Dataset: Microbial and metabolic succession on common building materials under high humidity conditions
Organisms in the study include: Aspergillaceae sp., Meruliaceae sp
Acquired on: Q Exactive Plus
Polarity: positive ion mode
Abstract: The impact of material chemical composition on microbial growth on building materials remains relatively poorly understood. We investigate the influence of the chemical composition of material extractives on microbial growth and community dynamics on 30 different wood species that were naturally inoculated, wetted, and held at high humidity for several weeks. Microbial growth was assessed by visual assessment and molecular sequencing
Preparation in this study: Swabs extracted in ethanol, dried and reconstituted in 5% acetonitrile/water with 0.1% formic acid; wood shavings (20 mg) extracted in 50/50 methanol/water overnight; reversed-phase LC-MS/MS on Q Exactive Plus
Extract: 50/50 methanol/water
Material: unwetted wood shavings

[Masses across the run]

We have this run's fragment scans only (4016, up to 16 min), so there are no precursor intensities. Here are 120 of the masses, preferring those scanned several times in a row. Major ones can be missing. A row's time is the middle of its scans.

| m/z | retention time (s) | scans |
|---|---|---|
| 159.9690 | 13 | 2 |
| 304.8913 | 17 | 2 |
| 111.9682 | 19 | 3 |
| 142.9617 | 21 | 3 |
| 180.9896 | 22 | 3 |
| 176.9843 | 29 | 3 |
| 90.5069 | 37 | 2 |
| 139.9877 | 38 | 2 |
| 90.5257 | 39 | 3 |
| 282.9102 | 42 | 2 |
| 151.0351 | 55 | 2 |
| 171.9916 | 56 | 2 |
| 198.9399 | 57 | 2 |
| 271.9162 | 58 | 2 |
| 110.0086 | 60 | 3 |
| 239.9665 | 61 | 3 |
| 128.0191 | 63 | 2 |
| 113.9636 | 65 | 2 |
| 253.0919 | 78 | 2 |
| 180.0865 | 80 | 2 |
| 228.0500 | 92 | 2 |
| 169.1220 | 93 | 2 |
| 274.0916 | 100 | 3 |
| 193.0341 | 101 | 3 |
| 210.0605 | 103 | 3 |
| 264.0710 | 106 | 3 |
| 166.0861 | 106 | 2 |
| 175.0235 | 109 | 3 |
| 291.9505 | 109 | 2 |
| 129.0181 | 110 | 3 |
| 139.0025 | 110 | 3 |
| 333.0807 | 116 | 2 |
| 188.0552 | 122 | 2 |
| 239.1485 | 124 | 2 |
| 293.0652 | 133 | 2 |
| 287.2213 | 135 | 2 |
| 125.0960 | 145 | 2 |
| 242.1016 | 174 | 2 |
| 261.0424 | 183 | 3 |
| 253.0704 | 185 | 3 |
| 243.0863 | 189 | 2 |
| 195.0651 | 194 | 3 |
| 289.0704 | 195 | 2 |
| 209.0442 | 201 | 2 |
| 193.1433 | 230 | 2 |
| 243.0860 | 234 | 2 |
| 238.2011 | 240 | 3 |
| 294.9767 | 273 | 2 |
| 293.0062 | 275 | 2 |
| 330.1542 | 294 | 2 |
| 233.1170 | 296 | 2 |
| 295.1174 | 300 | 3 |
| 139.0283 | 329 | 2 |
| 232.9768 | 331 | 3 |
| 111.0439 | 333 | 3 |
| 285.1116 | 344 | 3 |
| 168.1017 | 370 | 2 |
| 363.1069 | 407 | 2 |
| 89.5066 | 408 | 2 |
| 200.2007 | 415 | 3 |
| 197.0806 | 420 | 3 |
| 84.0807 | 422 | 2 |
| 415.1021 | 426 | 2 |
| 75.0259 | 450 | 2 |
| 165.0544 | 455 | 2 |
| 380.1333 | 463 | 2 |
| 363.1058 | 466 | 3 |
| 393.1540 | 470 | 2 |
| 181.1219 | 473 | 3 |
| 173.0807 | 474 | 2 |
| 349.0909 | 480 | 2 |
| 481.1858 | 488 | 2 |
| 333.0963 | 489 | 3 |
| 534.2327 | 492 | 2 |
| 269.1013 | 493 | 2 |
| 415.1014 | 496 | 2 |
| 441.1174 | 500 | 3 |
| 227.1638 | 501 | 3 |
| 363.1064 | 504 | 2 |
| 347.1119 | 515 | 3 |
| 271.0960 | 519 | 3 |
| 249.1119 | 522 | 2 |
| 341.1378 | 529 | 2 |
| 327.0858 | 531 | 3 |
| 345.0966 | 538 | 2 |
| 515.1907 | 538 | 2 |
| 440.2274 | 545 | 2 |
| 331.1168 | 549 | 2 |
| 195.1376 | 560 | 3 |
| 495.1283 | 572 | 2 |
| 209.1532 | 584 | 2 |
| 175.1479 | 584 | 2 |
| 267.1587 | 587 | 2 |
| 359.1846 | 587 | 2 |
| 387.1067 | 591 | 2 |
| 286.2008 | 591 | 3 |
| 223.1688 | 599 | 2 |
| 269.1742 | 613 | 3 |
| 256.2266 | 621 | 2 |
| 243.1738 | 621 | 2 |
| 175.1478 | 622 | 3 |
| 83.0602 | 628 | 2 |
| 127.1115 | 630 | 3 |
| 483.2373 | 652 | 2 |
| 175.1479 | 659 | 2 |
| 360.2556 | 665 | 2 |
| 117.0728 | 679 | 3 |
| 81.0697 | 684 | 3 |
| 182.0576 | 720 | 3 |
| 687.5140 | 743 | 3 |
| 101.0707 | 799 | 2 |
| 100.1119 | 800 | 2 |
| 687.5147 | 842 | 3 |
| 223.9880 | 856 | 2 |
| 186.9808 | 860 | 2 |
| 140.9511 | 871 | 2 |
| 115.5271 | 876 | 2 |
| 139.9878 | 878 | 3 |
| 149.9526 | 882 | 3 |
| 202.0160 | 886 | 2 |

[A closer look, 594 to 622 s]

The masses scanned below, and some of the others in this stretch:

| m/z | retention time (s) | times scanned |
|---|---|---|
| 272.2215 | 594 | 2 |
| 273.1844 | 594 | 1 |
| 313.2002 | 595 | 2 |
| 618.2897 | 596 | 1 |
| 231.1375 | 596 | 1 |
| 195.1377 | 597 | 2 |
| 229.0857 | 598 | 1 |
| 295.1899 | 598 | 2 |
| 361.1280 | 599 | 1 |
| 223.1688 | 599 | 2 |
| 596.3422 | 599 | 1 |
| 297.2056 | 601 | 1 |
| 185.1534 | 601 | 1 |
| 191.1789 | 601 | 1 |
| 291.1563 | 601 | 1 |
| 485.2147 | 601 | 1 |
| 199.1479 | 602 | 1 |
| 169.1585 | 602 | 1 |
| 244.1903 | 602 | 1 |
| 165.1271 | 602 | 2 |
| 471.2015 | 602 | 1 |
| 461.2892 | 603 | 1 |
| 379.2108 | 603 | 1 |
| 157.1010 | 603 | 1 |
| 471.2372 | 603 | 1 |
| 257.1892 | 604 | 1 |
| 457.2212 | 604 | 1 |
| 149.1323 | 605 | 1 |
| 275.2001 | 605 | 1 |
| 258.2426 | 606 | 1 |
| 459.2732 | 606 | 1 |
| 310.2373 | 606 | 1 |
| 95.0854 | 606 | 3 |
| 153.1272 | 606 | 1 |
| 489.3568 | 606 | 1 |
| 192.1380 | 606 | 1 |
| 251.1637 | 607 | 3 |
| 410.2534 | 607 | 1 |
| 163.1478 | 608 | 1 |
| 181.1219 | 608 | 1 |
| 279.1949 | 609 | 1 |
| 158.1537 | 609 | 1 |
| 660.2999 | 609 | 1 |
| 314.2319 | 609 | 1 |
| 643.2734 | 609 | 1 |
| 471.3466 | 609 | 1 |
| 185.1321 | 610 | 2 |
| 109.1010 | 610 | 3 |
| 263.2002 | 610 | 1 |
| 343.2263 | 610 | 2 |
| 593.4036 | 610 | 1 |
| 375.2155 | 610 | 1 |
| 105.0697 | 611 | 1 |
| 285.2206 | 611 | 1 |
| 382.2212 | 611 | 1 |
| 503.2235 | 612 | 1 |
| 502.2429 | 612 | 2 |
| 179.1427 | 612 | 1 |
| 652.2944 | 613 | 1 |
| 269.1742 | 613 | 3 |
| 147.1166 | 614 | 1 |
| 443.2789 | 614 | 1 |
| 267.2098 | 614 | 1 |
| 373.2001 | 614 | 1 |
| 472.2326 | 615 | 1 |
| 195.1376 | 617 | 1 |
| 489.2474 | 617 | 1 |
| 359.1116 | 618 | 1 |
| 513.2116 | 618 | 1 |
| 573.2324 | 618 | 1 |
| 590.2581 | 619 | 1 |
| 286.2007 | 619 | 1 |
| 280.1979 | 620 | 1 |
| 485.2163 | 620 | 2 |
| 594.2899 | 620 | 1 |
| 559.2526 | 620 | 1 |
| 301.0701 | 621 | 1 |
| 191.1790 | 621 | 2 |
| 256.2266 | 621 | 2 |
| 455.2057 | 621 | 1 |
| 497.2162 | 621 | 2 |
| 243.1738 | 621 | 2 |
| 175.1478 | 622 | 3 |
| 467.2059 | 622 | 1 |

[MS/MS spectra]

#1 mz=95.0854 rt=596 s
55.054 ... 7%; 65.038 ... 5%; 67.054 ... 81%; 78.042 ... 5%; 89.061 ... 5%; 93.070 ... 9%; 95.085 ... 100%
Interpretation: The ion is C7H11+. Possibly formed in the source.
Peak formulas, by exact mass:
- 95.085 = C7H11+ (precursor)
- 67.054 = C5H7+
- 65.038 = C5H5+
- 55.054 = C4H7+

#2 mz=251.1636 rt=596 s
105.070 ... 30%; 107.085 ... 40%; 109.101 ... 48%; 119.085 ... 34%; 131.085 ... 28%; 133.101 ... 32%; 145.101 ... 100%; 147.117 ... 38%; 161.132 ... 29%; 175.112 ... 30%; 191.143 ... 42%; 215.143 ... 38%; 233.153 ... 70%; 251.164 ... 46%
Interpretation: Ion C15H23O3+, likely [M+H]+ of C15H22O3; structure open.
Peak formulas, by exact mass:
- 251.164 = C15H23O3+ (precursor)
- 233.153 = C15H21O2+
- 215.143 = C15H19O+
- 191.143 = C13H19O+
- 175.112 = C12H15O+
- 161.132 = C12H17+
- 147.117 = C11H15+
- 145.101 = C11H13+
- 133.101 = C10H13+
- 131.085 = C10H11+
- 119.085 = C9H11+
- 109.101 = C8H13+
- 107.085 = C8H11+
- 105.070 = C8H9+

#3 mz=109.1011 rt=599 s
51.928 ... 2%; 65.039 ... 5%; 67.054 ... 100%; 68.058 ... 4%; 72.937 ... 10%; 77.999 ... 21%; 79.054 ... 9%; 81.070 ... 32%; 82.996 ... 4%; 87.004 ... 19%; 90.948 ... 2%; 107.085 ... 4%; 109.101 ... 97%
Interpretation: The ion is C8H13+.
Peak formulas, by exact mass:
- 109.101 = C8H13+ (precursor)
- 81.070 = C6H9+
- 79.054 = C6H7+
- 67.054 = C5H7+
- 65.039 = C5H5+

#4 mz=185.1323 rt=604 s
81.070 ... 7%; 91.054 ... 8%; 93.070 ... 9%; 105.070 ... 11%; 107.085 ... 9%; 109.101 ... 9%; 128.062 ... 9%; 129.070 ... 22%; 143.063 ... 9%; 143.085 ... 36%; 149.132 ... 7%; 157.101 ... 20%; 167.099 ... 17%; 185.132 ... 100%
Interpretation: The ion is C14H17+.
Peak formulas, by exact mass:
- 185.132 = C14H17+ (precursor)
- 157.101 = C12H13+
- 143.085 = C11H11+
- 129.070 = C10H9+
- 128.062 = C10H8+•
- 109.101 = C8H13+
- 107.085 = C8H11+
- 105.070 = C8H9+
- 93.070 = C7H9+
- 91.054 = C7H7+
- 81.070 = C6H9+

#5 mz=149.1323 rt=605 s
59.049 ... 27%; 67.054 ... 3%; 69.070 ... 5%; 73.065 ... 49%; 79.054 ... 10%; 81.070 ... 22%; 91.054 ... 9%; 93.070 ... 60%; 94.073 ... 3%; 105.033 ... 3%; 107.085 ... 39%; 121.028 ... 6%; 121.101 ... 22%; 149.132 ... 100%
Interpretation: The ion is C11H17+.
Peak formulas, by exact mass:
- 149.132 = C11H17+ (precursor)
- 121.101 = C9H13+
- 107.085 = C8H11+
- 93.070 = C7H9+
- 91.054 = C7H7+
- 81.070 = C6H9+
- 79.054 = C6H7+
- 69.070 = C5H9+
- 67.054 = C5H7+

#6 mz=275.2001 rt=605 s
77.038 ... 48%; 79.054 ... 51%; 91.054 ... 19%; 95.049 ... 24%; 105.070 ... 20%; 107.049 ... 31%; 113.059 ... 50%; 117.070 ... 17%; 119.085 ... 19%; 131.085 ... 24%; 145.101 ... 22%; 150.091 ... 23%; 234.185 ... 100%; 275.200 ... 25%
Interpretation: The ion is C18H27O2+.
Peak formulas, by exact mass:
- 275.200 = C18H27O2+ (precursor)
- 145.101 = C11H13+
- 131.085 = C10H11+
- 119.085 = C9H11+
- 117.070 = C9H9+
- 113.059 = C6H9O2+
- 107.049 = C7H7O+
- 105.070 = C8H9+
- 95.049 = C6H7O+
- 91.054 = C7H7+
- 79.054 = C6H7+
- 77.038 = C6H5+

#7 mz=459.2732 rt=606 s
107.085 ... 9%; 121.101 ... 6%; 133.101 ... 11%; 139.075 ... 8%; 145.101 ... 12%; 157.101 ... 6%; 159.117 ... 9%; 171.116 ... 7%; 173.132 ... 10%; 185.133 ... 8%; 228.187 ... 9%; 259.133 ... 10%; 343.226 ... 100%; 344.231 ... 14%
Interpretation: Ion formula probably C27H39O6+.
Peak formulas, by exact mass:
- 343.226 = C22H31O3+
- 259.133 = C16H19O3+
- 185.133 = C14H17+
- 173.132 = C13H17+
- 171.116 = C13H15+
- 159.117 = C12H15+
- 157.101 = C12H13+
- 145.101 = C11H13+
- 139.075 = C8H11O2+
- 133.101 = C10H13+
- 121.101 = C9H13+
- 107.085 = C8H11+

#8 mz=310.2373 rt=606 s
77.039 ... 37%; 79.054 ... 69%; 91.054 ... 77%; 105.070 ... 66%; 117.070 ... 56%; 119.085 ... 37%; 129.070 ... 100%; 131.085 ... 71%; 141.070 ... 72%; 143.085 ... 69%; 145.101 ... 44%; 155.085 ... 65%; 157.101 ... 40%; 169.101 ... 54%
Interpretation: Ion formula probably C18H32NO3+. The call may need more than this one scan.
Peak formulas, by exact mass:
- 169.101 = C13H13+
- 157.101 = C12H13+
- 155.085 = C12H11+
- 145.101 = C11H13+
- 143.085 = C11H11+
- 141.070 = C11H9+
- 131.085 = C10H11+
- 129.070 = C10H9+
- 119.085 = C9H11+
- 117.070 = C9H9+
- 105.070 = C8H9+
- 91.054 = C7H7+
- 79.054 = C6H7+
- 77.039 = C6H5+

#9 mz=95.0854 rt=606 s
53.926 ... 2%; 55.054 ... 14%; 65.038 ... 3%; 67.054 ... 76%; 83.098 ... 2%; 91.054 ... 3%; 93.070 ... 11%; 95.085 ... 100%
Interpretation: The ion is C7H11+.
Peak formulas, by exact mass:
- 95.085 = C7H11+ (precursor)
- 67.054 = C5H7+
- 55.054 = C4H7+

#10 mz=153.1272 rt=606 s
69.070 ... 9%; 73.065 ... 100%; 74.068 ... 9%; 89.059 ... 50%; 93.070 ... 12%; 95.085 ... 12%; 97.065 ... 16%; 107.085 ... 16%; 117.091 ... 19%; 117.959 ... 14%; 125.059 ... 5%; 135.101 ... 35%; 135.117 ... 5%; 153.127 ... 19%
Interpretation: Ion C10H17O+, likely [M+H]+ of C10H16O; structure open.
Chance of each structure for C10H16O [M+H]+:
- 0.11 1(7),8-p-Menthadien-2-ol, C=C1CCC(C(=C)C)CC1O
- 0.11 Myrtenol, CC1(C)C2CC=C(CO)C1C2
- 0.09 Verbenol, CC1=CC(O)C2CC1C2(C)C
- 0.06 Pinocarveol, C=C1C(O)CC2CC1C2(C)C
- 0.63 not listed
Peak formulas, by exact mass:
- 153.127 = C10H17O+ (precursor)
- 135.117 = C10H15+
- 107.085 = C8H11+
- 97.065 = C6H9O+
- 95.085 = C7H11+
- 93.070 = C7H9+
- 73.065 = C4H9O+
- 69.070 = C5H9+

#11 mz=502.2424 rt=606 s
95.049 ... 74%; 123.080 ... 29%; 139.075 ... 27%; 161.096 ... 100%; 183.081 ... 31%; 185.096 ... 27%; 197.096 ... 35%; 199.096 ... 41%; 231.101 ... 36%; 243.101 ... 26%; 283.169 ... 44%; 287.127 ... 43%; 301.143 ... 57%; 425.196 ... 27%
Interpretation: Ion formula probably C27H36NO8+.
Peak formulas, by exact mass:
- 425.196 = C25H29O6+
- 301.143 = C18H21O4+
- 287.127 = C17H19O4+
- 283.169 = C19H23O2+
- 243.101 = C15H15O3+
- 231.101 = C14H15O3+
- 199.096 = C10H15O4+
- 197.096 = C14H13O+
- 185.096 = C13H13O+
- 183.081 = C13H11O+
- 161.096 = C11H13O+
- 139.075 = C8H11O2+
- 123.080 = C8H11O+
- 95.049 = C6H7O+

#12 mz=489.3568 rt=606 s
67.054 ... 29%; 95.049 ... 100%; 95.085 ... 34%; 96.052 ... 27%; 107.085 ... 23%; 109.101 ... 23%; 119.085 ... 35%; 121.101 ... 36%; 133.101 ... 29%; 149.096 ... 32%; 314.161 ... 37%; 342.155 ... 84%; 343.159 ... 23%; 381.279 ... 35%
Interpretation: The ion is C30H49O5+.
Peak formulas, by exact mass:
- 149.096 = C10H13O+
- 133.101 = C10H13+
- 121.101 = C9H13+
- 119.085 = C9H11+
- 109.101 = C8H13+
- 107.085 = C8H11+
- 95.085 = C7H11+
- 95.049 = C6H7O+
- 67.054 = C5H7+

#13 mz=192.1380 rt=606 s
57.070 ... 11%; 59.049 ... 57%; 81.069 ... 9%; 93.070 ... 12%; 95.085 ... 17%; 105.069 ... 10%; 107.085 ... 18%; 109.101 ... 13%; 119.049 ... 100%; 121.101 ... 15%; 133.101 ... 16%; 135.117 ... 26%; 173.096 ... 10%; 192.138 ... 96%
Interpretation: The ion is C12H18NO+.
Peak formulas, by exact mass:
- 192.138 = C12H18NO+ (precursor)
- 135.117 = C10H15+
- 133.101 = C10H13+
- 121.101 = C9H13+
- 119.049 = C8H7O+
- 109.101 = C8H13+
- 107.085 = C8H11+
- 105.069 = C8H9+
- 95.085 = C7H11+
- 93.070 = C7H9+
- 81.069 = C6H9+
- 59.049 = C3H7O+
- 57.070 = C4H9+

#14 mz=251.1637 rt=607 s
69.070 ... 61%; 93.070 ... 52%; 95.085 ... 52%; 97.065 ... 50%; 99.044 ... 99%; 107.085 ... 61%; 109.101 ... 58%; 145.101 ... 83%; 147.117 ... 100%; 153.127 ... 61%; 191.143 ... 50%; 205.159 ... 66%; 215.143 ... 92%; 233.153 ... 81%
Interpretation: Ion C15H23O3+, likely [M+H]+ of C15H22O3; structure open.
Peak formulas, by exact mass:
- 233.153 = C15H21O2+
- 215.143 = C15H19O+
- 205.159 = C14H21O+
- 191.143 = C13H19O+
- 153.127 = C10H17O+
- 147.117 = C11H15+
- 145.101 = C11H13+
- 109.101 = C8H13+
- 107.085 = C8H11+
- 99.044 = C5H7O2+
- 97.065 = C6H9O+
- 95.085 = C7H11+
- 93.070 = C7H9+
- 69.070 = C5H9+

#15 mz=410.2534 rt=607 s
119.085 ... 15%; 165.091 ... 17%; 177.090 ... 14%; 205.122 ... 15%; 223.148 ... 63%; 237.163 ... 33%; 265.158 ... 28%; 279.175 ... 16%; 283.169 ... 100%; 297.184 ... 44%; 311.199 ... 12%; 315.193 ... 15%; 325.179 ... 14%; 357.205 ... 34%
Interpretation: Ion C22H36NO6+, likely [M+NH4]+ of C22H32O6; structure open.
Peak formulas, by exact mass:
- 357.205 = C22H29O4+
- 325.179 = C21H25O3+
- 297.184 = C20H25O2+
- 283.169 = C19H23O2+
- 265.158 = C19H21O+
- 223.148 = C17H19+
- 205.122 = C13H17O2+
- 177.090 = C11H13O2+
- 165.091 = C10H13O2+
- 119.085 = C9H11+

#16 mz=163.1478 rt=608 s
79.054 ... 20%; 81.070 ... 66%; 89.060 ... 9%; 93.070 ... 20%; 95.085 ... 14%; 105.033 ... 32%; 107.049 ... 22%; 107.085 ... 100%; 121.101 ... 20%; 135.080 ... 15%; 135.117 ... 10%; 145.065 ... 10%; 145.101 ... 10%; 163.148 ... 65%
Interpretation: The ion is C12H19+.
Peak formulas, by exact mass:
- 163.148 = C12H19+ (precursor)
- 135.117 = C10H15+
- 121.101 = C9H13+
- 107.085 = C8H11+
- 95.085 = C7H11+
- 93.070 = C7H9+
- 81.070 = C6H9+
- 79.054 = C6H7+

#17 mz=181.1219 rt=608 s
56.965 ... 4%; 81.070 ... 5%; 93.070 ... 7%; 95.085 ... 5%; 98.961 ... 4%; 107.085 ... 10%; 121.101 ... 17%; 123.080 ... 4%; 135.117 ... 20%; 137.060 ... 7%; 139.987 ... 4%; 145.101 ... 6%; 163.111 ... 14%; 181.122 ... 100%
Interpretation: The ion is C11H17O2+.
Peak formulas, by exact mass:
- 181.122 = C11H17O2+ (precursor)
- 163.111 = C11H15O+
- 145.101 = C11H13+
- 137.060 = C8H9O2+
- 135.117 = C10H15+
- 123.080 = C8H11O+
- 121.101 = C9H13+
- 107.085 = C8H11+
- 95.085 = C7H11+
- 93.070 = C7H9+
- 81.070 = C6H9+

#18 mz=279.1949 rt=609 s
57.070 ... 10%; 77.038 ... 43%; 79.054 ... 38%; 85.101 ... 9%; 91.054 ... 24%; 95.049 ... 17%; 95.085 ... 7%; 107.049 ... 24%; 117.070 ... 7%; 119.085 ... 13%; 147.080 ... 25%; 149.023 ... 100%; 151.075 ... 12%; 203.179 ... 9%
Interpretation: The ion is C17H27O3+.
Peak formulas, by exact mass:
- 203.179 = C15H23+
- 151.075 = C9H11O2+
- 147.080 = C10H11O+
- 119.085 = C9H11+
- 117.070 = C9H9+
- 107.049 = C7H7O+
- 95.085 = C7H11+
- 95.049 = C6H7O+
- 91.054 = C7H7+
- 85.101 = C6H13+
- 79.054 = C6H7+
- 77.038 = C6H5+
- 57.070 = C4H9+

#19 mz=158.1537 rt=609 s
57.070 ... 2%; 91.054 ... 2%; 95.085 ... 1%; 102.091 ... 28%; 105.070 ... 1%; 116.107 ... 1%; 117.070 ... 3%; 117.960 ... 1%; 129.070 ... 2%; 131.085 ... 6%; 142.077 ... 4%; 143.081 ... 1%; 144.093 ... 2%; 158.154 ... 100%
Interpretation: Ion C9H20NO+, likely [M+H]+ of C9H19NO; structure open. This scan alone may not settle the call.
Peak formulas, by exact mass:
- 158.154 = C9H20NO+ (precursor)
- 102.091 = C5H12NO+
- 95.085 = C7H11+
- 57.070 = C4H9+

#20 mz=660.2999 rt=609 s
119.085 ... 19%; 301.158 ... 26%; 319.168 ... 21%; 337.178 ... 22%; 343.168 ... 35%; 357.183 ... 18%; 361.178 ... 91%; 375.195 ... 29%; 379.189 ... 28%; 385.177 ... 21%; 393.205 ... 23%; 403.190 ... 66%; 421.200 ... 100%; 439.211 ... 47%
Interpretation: Ion formula probably C34H46NO12+.
Peak formulas, by exact mass:
- 439.211 = C26H31O6+
- 421.200 = C26H29O5+
- 403.190 = C26H27O4+
- 393.205 = C25H29O4+
- 379.189 = C24H27O4+
- 375.195 = C25H27O3+
- 361.178 = C24H25O3+
- 343.168 = C24H23O2+
- 337.178 = C22H25O3+
- 319.168 = C22H23O2+
- 301.158 = C22H21O+
- 119.085 = C9H11+

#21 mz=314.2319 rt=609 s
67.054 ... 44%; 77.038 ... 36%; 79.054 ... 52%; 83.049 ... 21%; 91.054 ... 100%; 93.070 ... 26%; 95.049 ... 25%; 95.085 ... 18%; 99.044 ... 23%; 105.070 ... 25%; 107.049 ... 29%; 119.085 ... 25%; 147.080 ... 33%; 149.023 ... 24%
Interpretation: Ion formula probably C17H32NO4+.
Peak formulas, by exact mass:
- 147.080 = C10H11O+
- 119.085 = C9H11+
- 107.049 = C7H7O+
- 105.070 = C8H9+
- 99.044 = C5H7O2+
- 95.085 = C7H11+
- 95.049 = C6H7O+
- 93.070 = C7H9+
- 91.054 = C7H7+
- 83.049 = C5H7O+
- 79.054 = C6H7+
- 77.038 = C6H5+
- 67.054 = C5H7+

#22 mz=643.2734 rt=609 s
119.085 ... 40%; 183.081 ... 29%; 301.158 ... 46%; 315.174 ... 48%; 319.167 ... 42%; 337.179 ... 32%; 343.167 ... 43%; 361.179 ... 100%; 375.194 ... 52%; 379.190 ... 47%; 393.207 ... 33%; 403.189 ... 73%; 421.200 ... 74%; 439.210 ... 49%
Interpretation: Mass differences fit C12H20O10 to 319.167. Small ions: 119.085 C9H11+.

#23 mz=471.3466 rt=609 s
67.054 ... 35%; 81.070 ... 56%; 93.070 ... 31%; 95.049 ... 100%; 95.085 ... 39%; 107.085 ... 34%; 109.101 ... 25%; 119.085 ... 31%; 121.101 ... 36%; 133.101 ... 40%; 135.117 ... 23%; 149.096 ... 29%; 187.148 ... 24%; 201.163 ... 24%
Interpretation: Ion C30H47O4+, likely [M+H]+ of C30H46O4; structure open.
Peak formulas, by exact mass:
- 201.163 = C15H21+
- 187.148 = C14H19+
- 149.096 = C10H13O+
- 135.117 = C10H15+
- 133.101 = C10H13+
- 121.101 = C9H13+
- 119.085 = C9H11+
- 109.101 = C8H13+
- 107.085 = C8H11+
- 95.085 = C7H11+
- 95.049 = C6H7O+
- 93.070 = C7H9+
- 81.070 = C6H9+
- 67.054 = C5H7+

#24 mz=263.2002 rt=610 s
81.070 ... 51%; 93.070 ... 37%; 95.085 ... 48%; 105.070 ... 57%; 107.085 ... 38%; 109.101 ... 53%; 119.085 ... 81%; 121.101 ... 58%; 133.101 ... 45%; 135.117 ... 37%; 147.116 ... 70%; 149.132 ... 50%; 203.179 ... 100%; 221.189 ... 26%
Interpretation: The ion is C17H27O2+. Likely class: Prenol lipids.
Peak formulas, by exact mass:
- 221.189 = C15H25O+
- 203.179 = C15H23+
- 149.132 = C11H17+
- 147.116 = C11H15+
- 135.117 = C10H15+
- 133.101 = C10H13+
- 121.101 = C9H13+
- 119.085 = C9H11+
- 109.101 = C8H13+
- 107.085 = C8H11+
- 105.070 = C8H9+
- 95.085 = C7H11+
- 93.070 = C7H9+
- 81.070 = C6H9+

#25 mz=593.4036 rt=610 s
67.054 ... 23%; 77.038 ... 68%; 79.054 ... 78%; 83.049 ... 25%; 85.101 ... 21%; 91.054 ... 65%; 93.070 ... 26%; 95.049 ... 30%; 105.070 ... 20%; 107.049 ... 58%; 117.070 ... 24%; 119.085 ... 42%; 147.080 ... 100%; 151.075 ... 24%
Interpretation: Candidate ion formulas, none certain: C34H57O8+, score 0.87. The first would be C34H56O8 as [M+H]+. Under C34H57O8+: assigned ions: 151.075 C9H11O2+, 147.080 C10H11O+, 119.085 C9H11+, 117.070 C9H9+, 107.049 C7H7O+, 105.070 C8H9+, 95.049 C6H7O+, 93.070 C7H9+, 91.054 C7H7+, 85.101 C6H13+, 83.049 C5H7O+, 79.054 C6H7+, 77.038 C6H5+, 67.054 C5H7+.

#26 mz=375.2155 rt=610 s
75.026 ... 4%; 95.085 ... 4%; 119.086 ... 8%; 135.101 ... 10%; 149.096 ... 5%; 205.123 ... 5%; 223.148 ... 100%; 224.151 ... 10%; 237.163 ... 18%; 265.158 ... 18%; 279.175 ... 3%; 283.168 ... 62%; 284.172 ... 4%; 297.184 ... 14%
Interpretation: Comes out with scan 15, and together they fit one molecule, C22H32O6, as [M+NH4]+ there and [M+H-H2O]+ here. That would make the ion C22H31O5+.
Peak formulas, by exact mass:
- 297.184 = C20H25O2+
- 283.168 = C19H23O2+
- 265.158 = C19H21O+
- 237.163 = C18H21+
- 223.148 = C17H19+
- 205.123 = C13H17O2+
- 149.096 = C10H13O+
- 135.101 = C6H15O3+
- 119.086 = C9H11+

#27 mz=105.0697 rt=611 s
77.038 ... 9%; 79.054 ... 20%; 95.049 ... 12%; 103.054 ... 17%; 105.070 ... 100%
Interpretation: The ion is C8H9+.

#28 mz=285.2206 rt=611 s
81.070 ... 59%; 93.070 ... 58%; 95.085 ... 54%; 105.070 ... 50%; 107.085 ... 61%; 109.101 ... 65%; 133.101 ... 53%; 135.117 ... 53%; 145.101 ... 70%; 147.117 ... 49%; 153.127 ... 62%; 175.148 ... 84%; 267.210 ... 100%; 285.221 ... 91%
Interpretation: The ion is C20H29O+.
Peak formulas, by exact mass:
- 285.221 = C20H29O+ (precursor)
- 267.210 = C20H27+
- 175.148 = C13H19+
- 153.127 = C10H17O+
- 147.117 = C11H15+
- 145.101 = C11H13+
- 135.117 = C10H15+
- 133.101 = C10H13+
- 109.101 = C8H13+
- 107.085 = C8H11+
- 105.070 = C8H9+
- 95.085 = C7H11+
- 93.070 = C7H9+
- 81.070 = C6H9+

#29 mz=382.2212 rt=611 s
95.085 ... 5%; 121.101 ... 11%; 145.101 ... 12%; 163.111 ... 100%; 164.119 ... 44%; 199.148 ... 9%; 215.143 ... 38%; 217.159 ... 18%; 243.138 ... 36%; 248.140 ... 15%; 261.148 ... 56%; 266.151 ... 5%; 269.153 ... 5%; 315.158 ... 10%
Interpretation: Ion formula probably C20H32NO6+.
Peak formulas, by exact mass:
- 315.158 = C19H23O4+
- 269.153 = C18H21O2+
- 261.148 = C16H21O3+
- 248.140 = C15H20O3+•
- 217.159 = C15H21O+
- 215.143 = C15H19O+
- 199.148 = C15H19+
- 164.119 = C11H16O+•
- 163.111 = C11H15O+
- 145.101 = C11H13+
- 121.101 = C9H13+
- 95.085 = C7H11+

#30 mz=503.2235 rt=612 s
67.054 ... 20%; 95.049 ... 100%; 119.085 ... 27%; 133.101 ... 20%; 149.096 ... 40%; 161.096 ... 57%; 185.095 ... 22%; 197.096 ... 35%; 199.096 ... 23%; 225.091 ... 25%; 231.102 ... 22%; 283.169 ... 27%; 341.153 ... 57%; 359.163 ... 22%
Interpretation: Candidate ion formulas, none certain: C25H36NaO9+, score 0.09. Small ions: 149.096 C10H13O+, 133.101 C10H13+, 119.085 C9H11+, 95.049 C6H7O+, 67.054 C5H7+.

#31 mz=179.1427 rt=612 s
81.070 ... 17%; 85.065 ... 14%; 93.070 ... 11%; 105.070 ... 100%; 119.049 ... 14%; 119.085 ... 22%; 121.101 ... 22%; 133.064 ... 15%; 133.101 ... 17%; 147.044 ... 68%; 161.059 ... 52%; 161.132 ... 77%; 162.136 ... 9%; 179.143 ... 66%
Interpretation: Ion C12H19O+, likely [M+H]+ of C12H18O; structure open.
Peak formulas, by exact mass:
- 179.143 = C12H19O+ (precursor)
- 161.132 = C12H17+
- 133.101 = C10H13+
- 121.101 = C9H13+
- 119.085 = C9H11+
- 105.070 = C8H9+
- 93.070 = C7H9+
- 85.065 = C5H9O+
- 81.070 = C6H9+

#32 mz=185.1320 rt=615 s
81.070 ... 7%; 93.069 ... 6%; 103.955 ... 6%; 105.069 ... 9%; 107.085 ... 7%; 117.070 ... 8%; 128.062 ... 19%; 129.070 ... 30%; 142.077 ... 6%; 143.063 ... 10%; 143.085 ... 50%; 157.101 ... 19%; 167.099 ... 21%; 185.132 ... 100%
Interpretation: The ion is C14H17+.
Peak formulas, by exact mass:
- 185.132 = C14H17+ (precursor)
- 157.101 = C12H13+
- 143.085 = C11H11+
- 142.077 = C11H10+•
- 129.070 = C10H9+
- 128.062 = C10H8+•
- 117.070 = C9H9+
- 107.085 = C8H11+
- 105.069 = C8H9+
- 93.069 = C7H9+
- 81.070 = C6H9+

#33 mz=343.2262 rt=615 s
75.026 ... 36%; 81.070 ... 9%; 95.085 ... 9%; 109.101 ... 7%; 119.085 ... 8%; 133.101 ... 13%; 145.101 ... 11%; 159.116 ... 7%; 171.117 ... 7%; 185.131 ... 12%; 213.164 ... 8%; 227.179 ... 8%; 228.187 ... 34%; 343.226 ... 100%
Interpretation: The ion is C22H31O3+.
Chance of each structure for C22H32O4 [M+H-H2O]+:
- 0.13 Iloprost, CC#CCC(C)C(O)C=CC1C(O)CC2CC(=CCCCC(=O)O)CC21
- 0.87 not listed
Peak formulas, by exact mass:
- 343.226 = C22H31O3+ (precursor)
- 228.187 = C17H24+•
- 227.179 = C17H23+
- 213.164 = C16H21+
- 185.131 = C14H17+
- 171.117 = C13H15+
- 159.116 = C12H15+
- 145.101 = C11H13+
- 133.101 = C10H13+
- 119.085 = C9H11+
- 109.101 = C8H13+
- 95.085 = C7H11+
- 81.070 = C6H9+

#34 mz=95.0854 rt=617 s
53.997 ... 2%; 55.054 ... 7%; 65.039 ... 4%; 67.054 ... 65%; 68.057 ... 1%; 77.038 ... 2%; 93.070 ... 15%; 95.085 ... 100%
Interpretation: The ion is C7H11+.
Peak formulas, by exact mass:
- 95.085 = C7H11+ (precursor)
- 67.054 = C5H7+
- 65.039 = C5H5+
- 55.054 = C4H7+

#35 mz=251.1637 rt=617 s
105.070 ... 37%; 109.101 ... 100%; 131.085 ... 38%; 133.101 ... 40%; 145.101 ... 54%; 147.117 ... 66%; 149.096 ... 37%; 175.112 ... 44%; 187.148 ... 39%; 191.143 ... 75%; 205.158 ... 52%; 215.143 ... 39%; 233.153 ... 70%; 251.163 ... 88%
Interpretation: The ion is C15H23O3+.
Peak formulas, by exact mass:
- 251.163 = C15H23O3+ (precursor)
- 233.153 = C15H21O2+
- 215.143 = C15H19O+
- 205.158 = C14H21O+
- 191.143 = C13H19O+
- 187.148 = C14H19+
- 175.112 = C12H15O+
- 149.096 = C10H13O+
- 147.117 = C11H15+
- 145.101 = C11H13+
- 133.101 = C10H13+
- 131.085 = C10H11+
- 109.101 = C8H13+
- 105.070 = C8H9+

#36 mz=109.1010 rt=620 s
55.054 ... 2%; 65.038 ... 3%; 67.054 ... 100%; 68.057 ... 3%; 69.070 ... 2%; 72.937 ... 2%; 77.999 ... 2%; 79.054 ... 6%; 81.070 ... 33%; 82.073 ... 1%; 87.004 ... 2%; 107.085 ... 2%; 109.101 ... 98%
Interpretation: The ion is C8H13+.
Peak formulas, by exact mass:
- 109.101 = C8H13+ (precursor)
- 81.070 = C6H9+
- 79.054 = C6H7+
- 67.054 = C5H7+

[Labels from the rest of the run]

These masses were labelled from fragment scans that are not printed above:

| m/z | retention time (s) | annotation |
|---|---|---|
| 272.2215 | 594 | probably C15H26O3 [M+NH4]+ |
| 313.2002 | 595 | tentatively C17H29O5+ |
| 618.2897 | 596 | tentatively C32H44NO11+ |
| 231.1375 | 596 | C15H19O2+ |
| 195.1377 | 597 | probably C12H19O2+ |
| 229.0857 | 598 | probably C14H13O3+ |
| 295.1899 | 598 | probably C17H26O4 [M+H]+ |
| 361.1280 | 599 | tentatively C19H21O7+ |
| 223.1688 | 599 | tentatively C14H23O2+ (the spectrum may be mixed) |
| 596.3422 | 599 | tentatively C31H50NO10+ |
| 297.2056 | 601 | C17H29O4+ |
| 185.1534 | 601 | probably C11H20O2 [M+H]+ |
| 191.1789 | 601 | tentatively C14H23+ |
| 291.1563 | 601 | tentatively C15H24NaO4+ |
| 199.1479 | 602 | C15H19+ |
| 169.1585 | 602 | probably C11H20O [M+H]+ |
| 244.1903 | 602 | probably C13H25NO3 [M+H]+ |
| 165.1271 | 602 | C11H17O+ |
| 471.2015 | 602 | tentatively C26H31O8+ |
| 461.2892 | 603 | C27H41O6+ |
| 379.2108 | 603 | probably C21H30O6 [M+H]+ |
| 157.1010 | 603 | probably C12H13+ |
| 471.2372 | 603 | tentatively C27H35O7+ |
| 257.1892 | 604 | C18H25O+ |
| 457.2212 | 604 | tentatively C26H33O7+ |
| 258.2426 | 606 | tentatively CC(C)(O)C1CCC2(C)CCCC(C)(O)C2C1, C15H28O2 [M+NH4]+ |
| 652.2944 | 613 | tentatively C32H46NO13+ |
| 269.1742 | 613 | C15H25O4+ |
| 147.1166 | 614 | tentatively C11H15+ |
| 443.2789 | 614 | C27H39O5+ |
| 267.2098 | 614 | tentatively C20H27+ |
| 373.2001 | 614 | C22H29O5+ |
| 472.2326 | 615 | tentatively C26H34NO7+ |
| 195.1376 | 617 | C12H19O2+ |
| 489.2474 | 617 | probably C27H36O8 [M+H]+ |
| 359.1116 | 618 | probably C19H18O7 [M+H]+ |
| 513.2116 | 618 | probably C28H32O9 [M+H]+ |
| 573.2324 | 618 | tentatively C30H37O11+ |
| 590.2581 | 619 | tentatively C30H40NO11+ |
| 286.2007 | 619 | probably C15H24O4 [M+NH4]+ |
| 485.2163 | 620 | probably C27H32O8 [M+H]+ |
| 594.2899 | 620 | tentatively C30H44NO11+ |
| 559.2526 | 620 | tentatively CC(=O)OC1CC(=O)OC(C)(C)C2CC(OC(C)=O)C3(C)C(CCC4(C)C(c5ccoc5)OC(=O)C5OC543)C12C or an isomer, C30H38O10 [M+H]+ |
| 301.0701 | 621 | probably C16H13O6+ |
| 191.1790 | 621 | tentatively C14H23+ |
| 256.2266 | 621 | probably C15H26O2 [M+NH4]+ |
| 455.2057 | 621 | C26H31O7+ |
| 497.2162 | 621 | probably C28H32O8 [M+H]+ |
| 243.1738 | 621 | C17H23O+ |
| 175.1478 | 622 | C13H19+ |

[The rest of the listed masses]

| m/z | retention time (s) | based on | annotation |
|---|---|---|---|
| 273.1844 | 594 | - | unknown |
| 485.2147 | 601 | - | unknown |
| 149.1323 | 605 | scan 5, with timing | probably [M+H-2H2O]+ of the molecule that gives 185.1534 (C11H20O2) |
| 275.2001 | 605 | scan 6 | C18H27O2+ |
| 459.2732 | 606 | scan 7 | tentatively C27H39O6+ |
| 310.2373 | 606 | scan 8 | tentatively C18H32NO3+ |
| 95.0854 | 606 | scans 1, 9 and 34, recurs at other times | C7H11+ (perhaps background, or a peak's tail) |
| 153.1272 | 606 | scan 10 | probably C10H16O [M+H]+ |
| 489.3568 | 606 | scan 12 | C30H49O5+ |
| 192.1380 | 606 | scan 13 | C12H18NO+ |
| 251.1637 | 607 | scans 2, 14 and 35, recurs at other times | probably C15H22O3 [M+H]+ (perhaps background, or a peak's tail) |
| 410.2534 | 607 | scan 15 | probably C22H32O6 [M+NH4]+ |
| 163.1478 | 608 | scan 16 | C12H19+ |
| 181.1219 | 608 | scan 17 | C11H17O2+ |
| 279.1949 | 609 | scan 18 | C17H27O3+ |
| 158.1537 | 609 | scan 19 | probably C9H19NO [M+H]+ |
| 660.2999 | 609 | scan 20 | tentatively C34H46NO12+ |
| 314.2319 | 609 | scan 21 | tentatively C17H32NO4+ |
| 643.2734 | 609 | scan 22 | unknown |
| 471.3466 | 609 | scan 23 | probably C30H46O4 [M+H]+ |
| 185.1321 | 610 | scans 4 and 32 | C14H17+ |
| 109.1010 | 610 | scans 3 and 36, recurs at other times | C8H13+ (perhaps background, or a peak's tail) |
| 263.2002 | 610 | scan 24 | C17H27O2+ |
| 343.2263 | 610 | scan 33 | C22H31O3+ |
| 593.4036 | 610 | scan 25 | unknown |
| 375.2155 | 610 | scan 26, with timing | probably [M+H-H2O]+ of the molecule that gives 410.2534 (C22H32O6) |
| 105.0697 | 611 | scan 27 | probably C8H9+ |
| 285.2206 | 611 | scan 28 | C20H29O+ |
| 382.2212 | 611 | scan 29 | tentatively C20H32NO6+ |
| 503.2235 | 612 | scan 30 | unknown |
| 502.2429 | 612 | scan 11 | tentatively C27H36NO8+ |
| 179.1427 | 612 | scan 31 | probably C12H18O [M+H]+ |
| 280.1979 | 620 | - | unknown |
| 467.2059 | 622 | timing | probably [M+H-H2O]+ of the molecule that gives 485.2163 (C27H32O8) |

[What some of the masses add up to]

- At 601 s, 2 masses probably come from one molecule, C11H20O2: 185.1534 [M+H]+ and 149.1323 [M+H-2H2O]+.
- At 607 s, 2 masses probably come from one molecule, C22H32O6: 410.2534 [M+NH4]+ and 375.2155 [M+H-H2O]+.
- At 620 s, 2 masses probably come from one molecule, C27H32O8: 485.2163 [M+H]+ and 467.2059 [M+H-H2O]+.